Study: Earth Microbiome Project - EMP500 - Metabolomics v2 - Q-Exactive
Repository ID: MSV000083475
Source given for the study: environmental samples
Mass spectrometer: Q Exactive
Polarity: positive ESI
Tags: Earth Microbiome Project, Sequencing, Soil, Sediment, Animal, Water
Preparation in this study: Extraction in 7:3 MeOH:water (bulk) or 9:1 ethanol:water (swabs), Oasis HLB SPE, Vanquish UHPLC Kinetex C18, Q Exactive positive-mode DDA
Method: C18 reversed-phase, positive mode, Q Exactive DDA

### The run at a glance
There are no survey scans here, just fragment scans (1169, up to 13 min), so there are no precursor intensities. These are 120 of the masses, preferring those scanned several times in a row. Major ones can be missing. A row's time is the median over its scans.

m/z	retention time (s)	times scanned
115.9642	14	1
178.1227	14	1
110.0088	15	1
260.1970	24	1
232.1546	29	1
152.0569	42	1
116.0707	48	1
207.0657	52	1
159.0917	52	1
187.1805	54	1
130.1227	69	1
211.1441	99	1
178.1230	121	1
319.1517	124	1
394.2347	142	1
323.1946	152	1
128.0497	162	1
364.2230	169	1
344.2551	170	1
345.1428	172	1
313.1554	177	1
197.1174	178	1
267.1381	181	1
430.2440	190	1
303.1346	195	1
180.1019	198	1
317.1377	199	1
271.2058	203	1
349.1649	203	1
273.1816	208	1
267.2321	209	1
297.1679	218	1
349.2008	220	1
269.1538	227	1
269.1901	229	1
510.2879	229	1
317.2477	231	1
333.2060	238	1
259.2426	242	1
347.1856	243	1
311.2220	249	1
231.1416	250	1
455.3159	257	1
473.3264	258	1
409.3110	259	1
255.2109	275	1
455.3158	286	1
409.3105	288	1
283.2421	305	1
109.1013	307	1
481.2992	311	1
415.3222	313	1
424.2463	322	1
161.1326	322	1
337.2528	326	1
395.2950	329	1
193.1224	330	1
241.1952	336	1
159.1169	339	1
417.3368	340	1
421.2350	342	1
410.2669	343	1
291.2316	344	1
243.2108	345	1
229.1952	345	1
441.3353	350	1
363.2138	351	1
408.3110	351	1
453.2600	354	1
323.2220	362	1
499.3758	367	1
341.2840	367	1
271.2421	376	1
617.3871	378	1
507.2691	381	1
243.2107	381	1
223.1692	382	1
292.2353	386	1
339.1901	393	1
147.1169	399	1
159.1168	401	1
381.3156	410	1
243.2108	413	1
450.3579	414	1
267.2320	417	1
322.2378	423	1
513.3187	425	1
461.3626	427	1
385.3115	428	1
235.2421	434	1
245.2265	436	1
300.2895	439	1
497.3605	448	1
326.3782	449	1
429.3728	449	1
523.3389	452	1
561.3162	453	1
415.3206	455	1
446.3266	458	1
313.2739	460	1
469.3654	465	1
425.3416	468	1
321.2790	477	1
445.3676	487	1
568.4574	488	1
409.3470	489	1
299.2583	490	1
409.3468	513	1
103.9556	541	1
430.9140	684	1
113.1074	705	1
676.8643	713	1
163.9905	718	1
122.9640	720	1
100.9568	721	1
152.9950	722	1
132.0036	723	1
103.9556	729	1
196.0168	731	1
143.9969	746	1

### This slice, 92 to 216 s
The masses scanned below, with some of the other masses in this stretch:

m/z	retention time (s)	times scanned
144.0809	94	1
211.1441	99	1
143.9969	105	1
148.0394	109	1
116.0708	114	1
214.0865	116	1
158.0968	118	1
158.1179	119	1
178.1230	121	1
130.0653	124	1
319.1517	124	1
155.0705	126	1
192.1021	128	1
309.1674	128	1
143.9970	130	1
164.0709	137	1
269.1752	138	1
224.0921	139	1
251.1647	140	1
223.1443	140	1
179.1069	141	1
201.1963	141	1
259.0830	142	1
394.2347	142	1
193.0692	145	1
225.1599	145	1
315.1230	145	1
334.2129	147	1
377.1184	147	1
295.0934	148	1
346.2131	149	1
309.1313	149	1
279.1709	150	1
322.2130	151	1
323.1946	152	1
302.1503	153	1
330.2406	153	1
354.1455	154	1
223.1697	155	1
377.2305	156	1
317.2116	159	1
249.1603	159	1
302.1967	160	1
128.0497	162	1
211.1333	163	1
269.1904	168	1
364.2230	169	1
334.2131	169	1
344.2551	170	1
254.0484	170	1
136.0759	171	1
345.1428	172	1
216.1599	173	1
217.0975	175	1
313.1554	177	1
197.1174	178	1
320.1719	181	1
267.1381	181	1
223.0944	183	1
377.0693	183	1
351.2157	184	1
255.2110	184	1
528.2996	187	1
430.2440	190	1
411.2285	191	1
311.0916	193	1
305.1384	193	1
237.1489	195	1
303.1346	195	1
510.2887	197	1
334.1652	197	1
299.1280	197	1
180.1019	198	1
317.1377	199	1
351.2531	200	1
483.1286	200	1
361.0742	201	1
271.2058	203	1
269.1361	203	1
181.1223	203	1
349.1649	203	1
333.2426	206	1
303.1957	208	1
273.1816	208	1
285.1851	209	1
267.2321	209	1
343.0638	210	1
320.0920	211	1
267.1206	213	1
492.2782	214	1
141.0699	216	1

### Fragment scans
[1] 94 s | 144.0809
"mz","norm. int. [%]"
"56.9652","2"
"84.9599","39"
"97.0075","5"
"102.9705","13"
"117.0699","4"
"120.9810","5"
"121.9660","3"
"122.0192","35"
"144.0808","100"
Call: The ion is C10H10N+. This scan alone may not settle the call.

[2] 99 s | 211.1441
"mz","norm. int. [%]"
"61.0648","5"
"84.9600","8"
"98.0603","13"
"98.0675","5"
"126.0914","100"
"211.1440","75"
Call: Tentatively 1-[3-(2-oxopyrrolidin-1-yl)propyl]pyrrolidin-2-one, O=C1CCCN1CCCN1CCCC1=O (C11H18N2O2, [M+H]+). Estimated probability 0.61.
Candidates for C11H18N2O2 [M+H]+, with the chance of each: 1-[3-(2-oxopyrrolidin-1-yl)propyl]pyrrolidin-2-one, O=C1CCCN1CCCN1CCCC1=O 61%; other 39%
Assigned peaks: 61.0648 = C3H9O+ loss of C8H10N2O; 98.0603 = C5H8NO+ loss of C6H11NO; 126.0914 = C7H12NO+ loss of C4H7NO; 211.1440 = C11H19N2O2+ (precursor)

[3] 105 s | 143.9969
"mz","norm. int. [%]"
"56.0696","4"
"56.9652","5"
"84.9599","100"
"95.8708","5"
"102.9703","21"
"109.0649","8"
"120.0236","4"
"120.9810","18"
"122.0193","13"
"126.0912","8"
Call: Likely inorganic or metal-containing ion. Estimated probability 0.80.

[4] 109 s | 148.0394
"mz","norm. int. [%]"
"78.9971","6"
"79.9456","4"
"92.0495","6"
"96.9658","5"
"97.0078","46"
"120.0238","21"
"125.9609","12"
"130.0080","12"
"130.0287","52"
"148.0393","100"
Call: Ion C8H6NO2+, likely [M+H]+ of C8H5NO2; structure open.

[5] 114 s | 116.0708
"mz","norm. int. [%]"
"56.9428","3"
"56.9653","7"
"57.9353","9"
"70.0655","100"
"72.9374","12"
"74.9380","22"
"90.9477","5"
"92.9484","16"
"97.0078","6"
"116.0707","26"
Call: [M+H]+ of C5H9NO2; probably Proline, O=C(O)C1CCCN1 or a near isomer. Estimated probability 0.79. Class: Carboxylic acids and derivatives.
Candidates for C5H9NO2 [M+H]+, with the chance of each: Proline, O=C(O)C1CCCN1 44%; other 56%
Assigned peaks: 70.0655 = C4H8N+ loss of CH2O2; 116.0707 = C5H10NO2+ (precursor)

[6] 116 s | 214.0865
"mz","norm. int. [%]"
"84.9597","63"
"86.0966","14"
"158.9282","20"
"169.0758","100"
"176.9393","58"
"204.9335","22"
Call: The ion is C13H12NO2+. This scan alone may not settle the call. Some main peaks are unassigned, so the spectrum may be mixed.

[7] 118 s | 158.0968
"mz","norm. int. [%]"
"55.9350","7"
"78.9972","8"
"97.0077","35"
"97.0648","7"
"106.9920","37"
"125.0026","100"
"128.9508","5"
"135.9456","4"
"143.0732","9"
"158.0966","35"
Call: The ion is C11H12N+. This scan alone may not settle the call. Some main peaks are unassigned, so the spectrum may be mixed.

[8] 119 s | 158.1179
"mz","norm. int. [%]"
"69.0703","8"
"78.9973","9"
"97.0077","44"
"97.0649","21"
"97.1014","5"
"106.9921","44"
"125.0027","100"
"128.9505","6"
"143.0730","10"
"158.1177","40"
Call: The ion is C8H16NO2+. This scan alone may not settle the call. Some main peaks are unassigned, so the spectrum may be mixed.

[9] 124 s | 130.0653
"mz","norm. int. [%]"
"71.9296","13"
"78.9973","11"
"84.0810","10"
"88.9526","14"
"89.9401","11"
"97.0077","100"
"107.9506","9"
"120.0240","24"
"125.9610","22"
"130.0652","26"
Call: Ion formula probably C9H8N+. Some main peaks are unassigned, so the spectrum may be mixed.

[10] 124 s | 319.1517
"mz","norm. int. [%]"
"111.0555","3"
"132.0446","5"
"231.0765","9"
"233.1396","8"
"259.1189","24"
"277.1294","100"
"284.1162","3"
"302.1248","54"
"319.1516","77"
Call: Ion formula probably C14H19N6O3+. Estimated probability 0.77.
Assigned peaks: 132.0446 = C8H6NO+ loss of C6H13N5O2; 231.0765 = C12H11N2O3+ loss of C2H8N4; 233.1396 = C12H17N4O+ loss of C2H2N2O2; 259.1189 = C13H15N4O2+ loss of CH4N2O; 277.1294 = C13H17N4O3+ loss of CH2N2; 302.1248 = C14H16N5O3+ loss of NH3; 319.1516 = C14H19N6O3+ (precursor)

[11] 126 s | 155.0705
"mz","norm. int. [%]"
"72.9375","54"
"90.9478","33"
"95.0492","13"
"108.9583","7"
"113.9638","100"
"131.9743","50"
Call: The ion is C8H11O3+. Some main peaks are unassigned, so the spectrum may be mixed.

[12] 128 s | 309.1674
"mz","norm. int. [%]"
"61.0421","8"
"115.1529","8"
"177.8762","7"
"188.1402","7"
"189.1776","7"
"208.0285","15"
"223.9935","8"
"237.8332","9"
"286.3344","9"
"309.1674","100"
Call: The ion is C15H26NaO5+. Another ion of the same compound would help confirm this.

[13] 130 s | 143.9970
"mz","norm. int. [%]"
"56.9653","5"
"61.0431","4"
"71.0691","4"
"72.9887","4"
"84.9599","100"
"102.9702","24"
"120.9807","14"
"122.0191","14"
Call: Likely inorganic or metal-containing ion. Estimated probability 0.80.

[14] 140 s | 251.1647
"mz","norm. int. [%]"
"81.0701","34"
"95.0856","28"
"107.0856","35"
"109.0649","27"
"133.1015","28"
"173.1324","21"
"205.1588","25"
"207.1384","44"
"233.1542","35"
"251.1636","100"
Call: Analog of Damsin (C=C1C(=O)OC2C1CCC(C)C1CCC(=O)C12C); mass difference +2.0157, +H2. Formula C15H22O3, [M+H]+. The link is tentative.
Assigned peaks: 81.0701 = C6H9+ loss of C9H14O3; 95.0856 = C7H11+ loss of C8H12O3; 107.0856 = C8H11+ loss of C7H12O3; 109.0649 = C7H9O+ loss of C8H14O2; 173.1324 = C13H17+ loss of C2H6O3; 205.1588 = C14H21O+ loss of CH2O2; 233.1542 = C15H21O2+ loss of H2O; 251.1636 = C15H23O3+ (precursor)

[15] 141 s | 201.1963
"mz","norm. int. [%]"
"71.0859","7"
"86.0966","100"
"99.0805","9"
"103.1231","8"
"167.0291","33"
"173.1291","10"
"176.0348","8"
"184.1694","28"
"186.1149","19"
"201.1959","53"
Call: Tentatively N-(5-aminopentyl)hexanamide, CCCCCC(=O)NCCCCCN or a related isomer (C11H24N2O, [M+H]+). This structure is predicted, not taken from a compound database. Estimated probability 0.53. Class: Carboximidic acids and derivatives.
Assigned peaks: 71.0859 = C5H11+ loss of C6H14N2O; 86.0966 = C5H12N+ loss of C6H13NO; 99.0805 = C6H11O+ loss of C5H14N2; 103.1231 = C5H15N2+ loss of C6H10O; 184.1694 = C11H22NO+ loss of NH3; 201.1959 = C11H25N2O+ (precursor)

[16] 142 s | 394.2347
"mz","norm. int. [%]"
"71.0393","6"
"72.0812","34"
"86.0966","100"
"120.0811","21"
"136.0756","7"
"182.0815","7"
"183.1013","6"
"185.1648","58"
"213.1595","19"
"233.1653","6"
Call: Tentatively Leu-Val-Tyr, CC(C)CC(N)C(=O)NC(C(=O)NC(Cc1ccc(O)cc1)C(=O)O)C(C)C or a related isomer (C20H31N3O5, [M+H]+). Estimated probability 0.52. Class: Polypeptides.
Candidates for C20H31N3O5 [M+H]+, with the chance of each: Leu-Val-Tyr, CC(C)CC(N)C(=O)NC(C(=O)NC(Cc1ccc(O)cc1)C(=O)O)C(C)C 41%; Ile-Val-Tyr, CCC(C)C(N)C(=O)NC(C(=O)NC(Cc1ccc(O)cc1)C(=O)O)C(C)C 12%; other 47%
Assigned peaks: 72.0812 = C4H10N+; 86.0966 = C5H12N+; 120.0811 = C8H10N+; 136.0756 = C8H10NO+; 182.0815 = C9H12NO3+; 183.1013 = C10H15O3+; 185.1648 = C10H21N2O+; 213.1595 = C11H21N2O2+ loss of C9H11NO3; 233.1653 = C14H21N2O+ loss of C6H11NO4

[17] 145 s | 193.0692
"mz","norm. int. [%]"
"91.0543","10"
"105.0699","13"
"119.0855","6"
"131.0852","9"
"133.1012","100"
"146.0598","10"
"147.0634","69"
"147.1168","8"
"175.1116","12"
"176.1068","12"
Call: Likely siloxane background ion. This scan alone may not settle the call. Estimated probability 0.93.

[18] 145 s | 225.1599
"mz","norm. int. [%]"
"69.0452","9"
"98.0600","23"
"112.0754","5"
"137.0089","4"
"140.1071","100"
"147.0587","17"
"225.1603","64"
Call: Ion C12H21N2O2+, likely [M+H]+ of C12H20N2O2; structure open. Estimated probability 0.87.
Assigned peaks: 69.0452 = C3H5N2+ loss of C9H16O2; 98.0600 = C5H8NO+ loss of C7H13NO; 112.0754 = C6H10NO+ loss of C6H11NO; 140.1071 = C8H14NO+ loss of C4H7NO; 225.1603 = C12H21N2O2+ (precursor)

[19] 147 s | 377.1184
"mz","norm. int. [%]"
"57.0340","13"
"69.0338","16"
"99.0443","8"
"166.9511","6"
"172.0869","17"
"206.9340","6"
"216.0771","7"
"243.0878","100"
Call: Small ions: 172.0869 C10H10N3+, 99.0443 C5H7O2+, 69.0338 C4H5O+, 57.0340 C3H5O+. No confident formula. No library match.

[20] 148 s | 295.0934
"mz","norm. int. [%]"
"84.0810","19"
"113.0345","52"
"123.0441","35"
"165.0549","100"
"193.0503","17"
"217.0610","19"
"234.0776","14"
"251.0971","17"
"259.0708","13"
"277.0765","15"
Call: Small ions: 123.0441 C7H7O2+, 113.0345 C4H5N2O2+, 84.0810 C5H10N+. Formula candidates: C13H15N2O6+, score 0.16. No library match.

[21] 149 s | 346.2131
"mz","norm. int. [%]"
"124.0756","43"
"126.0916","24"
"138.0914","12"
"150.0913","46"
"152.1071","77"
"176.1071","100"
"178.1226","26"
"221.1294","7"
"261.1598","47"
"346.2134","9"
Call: Ion formula probably C19H28N3O3+. Estimated probability 0.60.
Assigned peaks: 124.0756 = C7H10NO+; 126.0916 = C7H12NO+; 138.0914 = C8H12NO+; 150.0913 = C9H12NO+ loss of C10H16N2O2; 152.1071 = C9H14NO+ loss of C10H14N2O2; 176.1071 = C11H14NO+ loss of C8H14N2O2; 178.1226 = C11H16NO+ loss of C8H12N2O2; 221.1294 = C12H17N2O2+ loss of C7H11NO; 261.1598 = C15H21N2O2+ loss of C4H7NO; 346.2134 = C19H28N3O3+ (precursor)

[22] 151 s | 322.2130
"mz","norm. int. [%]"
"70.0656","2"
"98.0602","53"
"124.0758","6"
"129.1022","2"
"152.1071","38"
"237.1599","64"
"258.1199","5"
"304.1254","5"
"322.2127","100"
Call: Ion C17H28N3O3+, likely [M+H]+ of C17H27N3O3; structure open. Estimated probability 0.72.
Assigned peaks: 98.0602 = C5H8NO+; 124.0758 = C7H10NO+ loss of C10H18N2O2; 152.1071 = C9H14NO+ loss of C8H14N2O2; 237.1599 = C13H21N2O2+ loss of C4H7NO; 322.2127 = C17H28N3O3+ (precursor)

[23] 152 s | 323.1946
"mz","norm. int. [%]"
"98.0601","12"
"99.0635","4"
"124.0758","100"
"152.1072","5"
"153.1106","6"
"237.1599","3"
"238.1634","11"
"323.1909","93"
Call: Small ions: 152.1072 C9H14NO+, 124.0758 C7H10NO+, 98.0601 C5H8NO+. No confident formula. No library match.

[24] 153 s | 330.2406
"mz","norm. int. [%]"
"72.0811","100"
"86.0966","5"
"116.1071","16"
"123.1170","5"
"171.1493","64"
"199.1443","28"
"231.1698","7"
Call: The ion is C19H33NNaO2+. Another ion of the same compound would help confirm this. Estimated probability 0.97.
Assigned peaks: 72.0811 = C4H10N+; 86.0966 = C5H12N+; 116.1071 = C6H14NO+; 123.1170 = C9H15+

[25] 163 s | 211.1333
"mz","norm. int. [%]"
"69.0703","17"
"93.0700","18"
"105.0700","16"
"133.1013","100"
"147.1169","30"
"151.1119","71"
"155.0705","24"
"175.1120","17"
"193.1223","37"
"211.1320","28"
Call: C12H18O3, seen as [M+H]+. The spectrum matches Jasmonic acid, CCC=CCC1C(=O)CCC1CC(=O)O (MSI level 2). (Lipids and lipid-like molecules / Fatty Acyls).
Assigned peaks: 69.0703 = C5H9+ from *CC=CCC; 93.0700 = C7H9+ loss of C5H10O3; 105.0700 = C8H9+ loss of C4H10O3; 147.1169 = C11H15+ loss of CH2O2 + H2O; 151.1119 = C10H15O+ from *C1CCC(=O)C1CC=CCC; 155.0705 = C8H11O3+ from *CC1C(=O)CCC1CC(=O)O; 175.1120 = C12H15O+ loss of 2 H2O; 193.1223 = C12H17O2+ loss of H2O; 211.1320 = C12H19O3+ (precursor)

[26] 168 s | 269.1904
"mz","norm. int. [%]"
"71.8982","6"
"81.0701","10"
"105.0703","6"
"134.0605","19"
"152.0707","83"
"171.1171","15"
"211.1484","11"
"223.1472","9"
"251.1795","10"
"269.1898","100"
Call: Losses from the precursor: H2O to 251.1795. Small ions: 171.1171 C13H15+, 105.0703 C8H9+, 81.0701 C6H9+. No confident formula. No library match.

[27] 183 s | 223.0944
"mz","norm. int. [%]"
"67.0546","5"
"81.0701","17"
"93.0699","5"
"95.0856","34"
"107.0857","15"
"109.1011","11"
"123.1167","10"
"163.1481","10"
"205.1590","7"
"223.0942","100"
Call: The ion is C10H16NaO4+. Another ion of the same compound would help confirm this. Estimated probability 0.93.
Assigned peaks: 67.0546 = C5H7+ loss of C5H9NaO4; 81.0701 = C6H9+ loss of C4H7NaO4; 93.0699 = C7H9+ loss of C3H7NaO4; 95.0856 = C7H11+ loss of C3H5NaO4; 107.0857 = C8H11+ loss of C2H5NaO4; 109.1011 = C8H13+ loss of C2H3NaO4; 223.0942 = C10H16NaO4+ (precursor)

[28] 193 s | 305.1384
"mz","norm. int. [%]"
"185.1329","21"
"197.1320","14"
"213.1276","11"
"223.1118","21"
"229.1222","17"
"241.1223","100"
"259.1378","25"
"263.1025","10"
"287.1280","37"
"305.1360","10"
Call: The ion is C17H21O5+. Estimated probability 1.00.
Assigned peaks: 185.1329 = C14H17+ loss of C3H4O5; 197.1320 = C15H17+ loss of C2H4O5; 213.1276 = C15H17O+ loss of C2H4O4; 223.1118 = C16H15O+; 229.1222 = C15H17O2+ loss of C2H4O3; 241.1223 = C16H17O2+ loss of CH2O2 + H2O; 287.1280 = C17H19O4+ loss of H2O; 305.1360 = C17H21O5+ (precursor)

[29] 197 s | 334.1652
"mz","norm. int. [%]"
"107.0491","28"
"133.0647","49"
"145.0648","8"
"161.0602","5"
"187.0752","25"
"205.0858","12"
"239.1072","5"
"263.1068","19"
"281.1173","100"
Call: The ion is C18H24NO5+. Estimated probability 1.00.
Assigned peaks: 107.0491 = C7H7O+; 133.0647 = C9H9O+; 145.0648 = C10H9O+ loss of C8H15NO4; 161.0602 = C10H9O2+ loss of C8H15NO3; 187.0752 = C12H11O2+ loss of C6H13NO3; 205.0858 = C12H13O3+ loss of C6H11NO2; 239.1072 = C16H15O2+; 263.1068 = C18H15O2+; 281.1173 = C18H17O3+ loss of 2 H2O + NH3

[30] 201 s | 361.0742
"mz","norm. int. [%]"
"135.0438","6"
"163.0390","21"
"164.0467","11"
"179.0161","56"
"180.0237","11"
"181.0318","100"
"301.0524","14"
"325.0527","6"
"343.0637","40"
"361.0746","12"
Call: Ion C18H17O6S+; neutral C18H16O6S, RDBE 11; structure open.
Assigned peaks: 135.0438 = C8H7O2+; 163.0390 = C9H7O3+ loss of C9H10O3S; 164.0467 = C9H8O3+•; 179.0161 = C9H7O2S+ loss of C9H10O4; 180.0237 = C9H8O2S+•; 181.0318 = C9H9O2S+ loss of C9H8O4; 301.0524 = C16H13O4S+ loss of C2H4O2; 325.0527 = C18H13O4S+ loss of 2 H2O; 343.0637 = C18H15O5S+ loss of H2O; 361.0746 = C18H17O6S+ (precursor)

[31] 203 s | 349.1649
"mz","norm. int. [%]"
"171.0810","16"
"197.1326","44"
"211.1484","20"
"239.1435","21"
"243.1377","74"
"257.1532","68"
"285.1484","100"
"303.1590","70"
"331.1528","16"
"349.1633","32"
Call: Ion C19H25O6+, likely [M+H]+ of C19H24O6; structure open. Estimated probability 0.88.
Assigned peaks: 171.0810 = C12H11O+ loss of C7H14O5; 197.1326 = C15H17+ loss of C4H8O6; 211.1484 = C16H19+ loss of C3H6O6; 239.1435 = C17H19O+ loss of C2H6O5; 243.1377 = C16H19O2+ loss of C3H6O4; 257.1532 = C17H21O2+ loss of C2H4O4; 285.1484 = C18H21O3+ loss of CH2O2 + H2O; 303.1590 = C18H23O4+ loss of CH2O2; 349.1633 = C19H25O6+ (precursor)

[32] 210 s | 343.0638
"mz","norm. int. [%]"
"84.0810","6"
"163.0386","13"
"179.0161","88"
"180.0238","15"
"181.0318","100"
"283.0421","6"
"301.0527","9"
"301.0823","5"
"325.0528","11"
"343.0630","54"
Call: Losses from the precursor: H2O to 325.0528. Small ions: 84.0810 C5H10N+. No confident formula. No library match.

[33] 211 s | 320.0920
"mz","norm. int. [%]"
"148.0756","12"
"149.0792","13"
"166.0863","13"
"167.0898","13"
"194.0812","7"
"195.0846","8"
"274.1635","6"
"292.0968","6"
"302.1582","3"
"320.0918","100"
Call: Losses from the precursor: CO to 292.0968. No confident formula. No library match.

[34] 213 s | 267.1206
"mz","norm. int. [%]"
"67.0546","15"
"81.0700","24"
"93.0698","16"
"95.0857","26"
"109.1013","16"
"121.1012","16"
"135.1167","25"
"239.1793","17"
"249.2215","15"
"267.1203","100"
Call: The ion is C12H20NaO5+. Another ion of the same compound would help confirm this. Estimated probability 0.91.
Assigned peaks: 67.0546 = C5H7+; 81.0700 = C6H9+ loss of C6H11NaO5; 93.0698 = C7H9+ loss of C5H11NaO5; 95.0857 = C7H11+ loss of C5H9NaO5; 109.1013 = C8H13+ loss of C4H7NaO5; 267.1203 = C12H20NaO5+ (precursor)

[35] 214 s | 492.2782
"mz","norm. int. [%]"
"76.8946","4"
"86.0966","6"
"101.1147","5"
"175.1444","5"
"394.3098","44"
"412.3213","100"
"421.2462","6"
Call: The ion is C27H42NO5S+. Estimated probability 0.92.
Assigned peaks: 86.0966 = C5H12N+; 394.3098 = C27H40NO+ loss of H2O4S; 412.3213 = C27H42NO2+ loss of SO3

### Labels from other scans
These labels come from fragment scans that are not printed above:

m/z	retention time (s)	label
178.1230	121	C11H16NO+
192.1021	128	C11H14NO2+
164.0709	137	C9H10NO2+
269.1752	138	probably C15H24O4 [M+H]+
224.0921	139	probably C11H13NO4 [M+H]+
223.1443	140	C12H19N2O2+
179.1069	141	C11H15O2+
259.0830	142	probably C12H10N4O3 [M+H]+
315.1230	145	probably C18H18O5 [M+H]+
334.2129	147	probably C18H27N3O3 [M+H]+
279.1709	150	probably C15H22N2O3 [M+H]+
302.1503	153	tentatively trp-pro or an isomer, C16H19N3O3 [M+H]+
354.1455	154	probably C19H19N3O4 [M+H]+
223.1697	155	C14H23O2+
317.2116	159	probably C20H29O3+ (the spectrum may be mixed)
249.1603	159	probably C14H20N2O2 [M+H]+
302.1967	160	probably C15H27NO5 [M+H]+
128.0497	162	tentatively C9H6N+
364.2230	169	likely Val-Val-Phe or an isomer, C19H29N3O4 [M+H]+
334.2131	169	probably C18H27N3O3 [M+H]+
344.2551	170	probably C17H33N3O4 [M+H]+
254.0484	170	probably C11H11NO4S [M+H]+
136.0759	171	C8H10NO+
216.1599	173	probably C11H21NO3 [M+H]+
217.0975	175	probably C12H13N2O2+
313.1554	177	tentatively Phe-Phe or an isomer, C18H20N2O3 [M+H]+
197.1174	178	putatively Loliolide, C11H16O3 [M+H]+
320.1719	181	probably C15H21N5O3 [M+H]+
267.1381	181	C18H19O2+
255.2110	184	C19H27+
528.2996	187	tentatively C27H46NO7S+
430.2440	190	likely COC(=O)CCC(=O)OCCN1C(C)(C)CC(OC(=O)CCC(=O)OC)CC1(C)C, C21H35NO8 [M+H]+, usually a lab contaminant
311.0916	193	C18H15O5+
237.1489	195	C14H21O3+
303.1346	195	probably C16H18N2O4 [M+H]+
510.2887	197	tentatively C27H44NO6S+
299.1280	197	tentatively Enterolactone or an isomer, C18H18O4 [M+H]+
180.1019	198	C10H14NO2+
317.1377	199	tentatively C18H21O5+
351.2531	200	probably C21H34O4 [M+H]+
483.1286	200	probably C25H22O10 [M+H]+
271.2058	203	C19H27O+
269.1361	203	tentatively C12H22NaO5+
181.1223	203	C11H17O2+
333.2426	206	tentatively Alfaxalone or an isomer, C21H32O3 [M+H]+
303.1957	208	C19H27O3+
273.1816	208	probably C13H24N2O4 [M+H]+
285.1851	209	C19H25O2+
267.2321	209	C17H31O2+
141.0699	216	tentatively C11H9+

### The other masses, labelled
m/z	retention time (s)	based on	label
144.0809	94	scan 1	probably C10H10N+
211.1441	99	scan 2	tentatively 1-[3-(2-oxopyrrolidin-1-yl)propyl]pyrrolidin-2-one, C11H18N2O2 [M+H]+
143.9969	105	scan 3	probably an inorganic or metal-containing ion
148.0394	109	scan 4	probably C8H5NO2 [M+H]+
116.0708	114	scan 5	likely Proline or an isomer, C5H9NO2 [M+H]+
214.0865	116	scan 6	probably C13H12NO2+ (the spectrum may be mixed)
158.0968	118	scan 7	probably C11H12N+ (the spectrum may be mixed)
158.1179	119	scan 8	probably C8H16NO2+ (the spectrum may be mixed)
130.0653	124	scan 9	tentatively C9H8N+ (the spectrum may be mixed)
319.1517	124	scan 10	tentatively C14H19N6O3+
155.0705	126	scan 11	probably C8H11O3+ (the spectrum may be mixed)
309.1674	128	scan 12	probably C15H26NaO5+
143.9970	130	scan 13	probably an inorganic or metal-containing ion
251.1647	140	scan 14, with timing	probably [M+H-H2O]+ of the molecule that gives 269.1752 (C15H24O4)
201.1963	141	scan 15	tentatively N-(5-aminopentyl)hexanamide or an isomer, C11H24N2O [M+H]+
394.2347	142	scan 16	tentatively Leu-Val-Tyr or an isomer, C20H31N3O5 [M+H]+
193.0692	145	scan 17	probably a siloxane background ion
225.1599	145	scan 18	probably C12H20N2O2 [M+H]+
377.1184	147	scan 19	not assigned
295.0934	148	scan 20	not assigned
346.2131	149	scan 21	tentatively C19H28N3O3+
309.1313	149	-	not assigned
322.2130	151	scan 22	probably C17H27N3O3 [M+H]+
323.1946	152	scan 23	not assigned
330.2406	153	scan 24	probably C19H33NNaO2+
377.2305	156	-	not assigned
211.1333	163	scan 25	putatively Jasmonic acid, C12H18O3 [M+H]+
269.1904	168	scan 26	not assigned
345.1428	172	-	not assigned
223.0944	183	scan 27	probably C10H16NaO4+
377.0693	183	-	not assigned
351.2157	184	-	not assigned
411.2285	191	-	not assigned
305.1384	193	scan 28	C17H21O5+
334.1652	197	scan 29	C18H24NO5+
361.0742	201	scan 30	C18H17O6S+
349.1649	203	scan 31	probably C19H24O6 [M+H]+
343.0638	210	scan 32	not assigned
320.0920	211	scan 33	not assigned
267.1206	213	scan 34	probably C12H20NaO5+
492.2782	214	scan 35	C27H42NO5S+

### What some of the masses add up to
- At 138 s, 2 masses probably come from one molecule, C15H24O4: 269.1752 [M+H]+ and 251.1647 [M+H-H2O]+.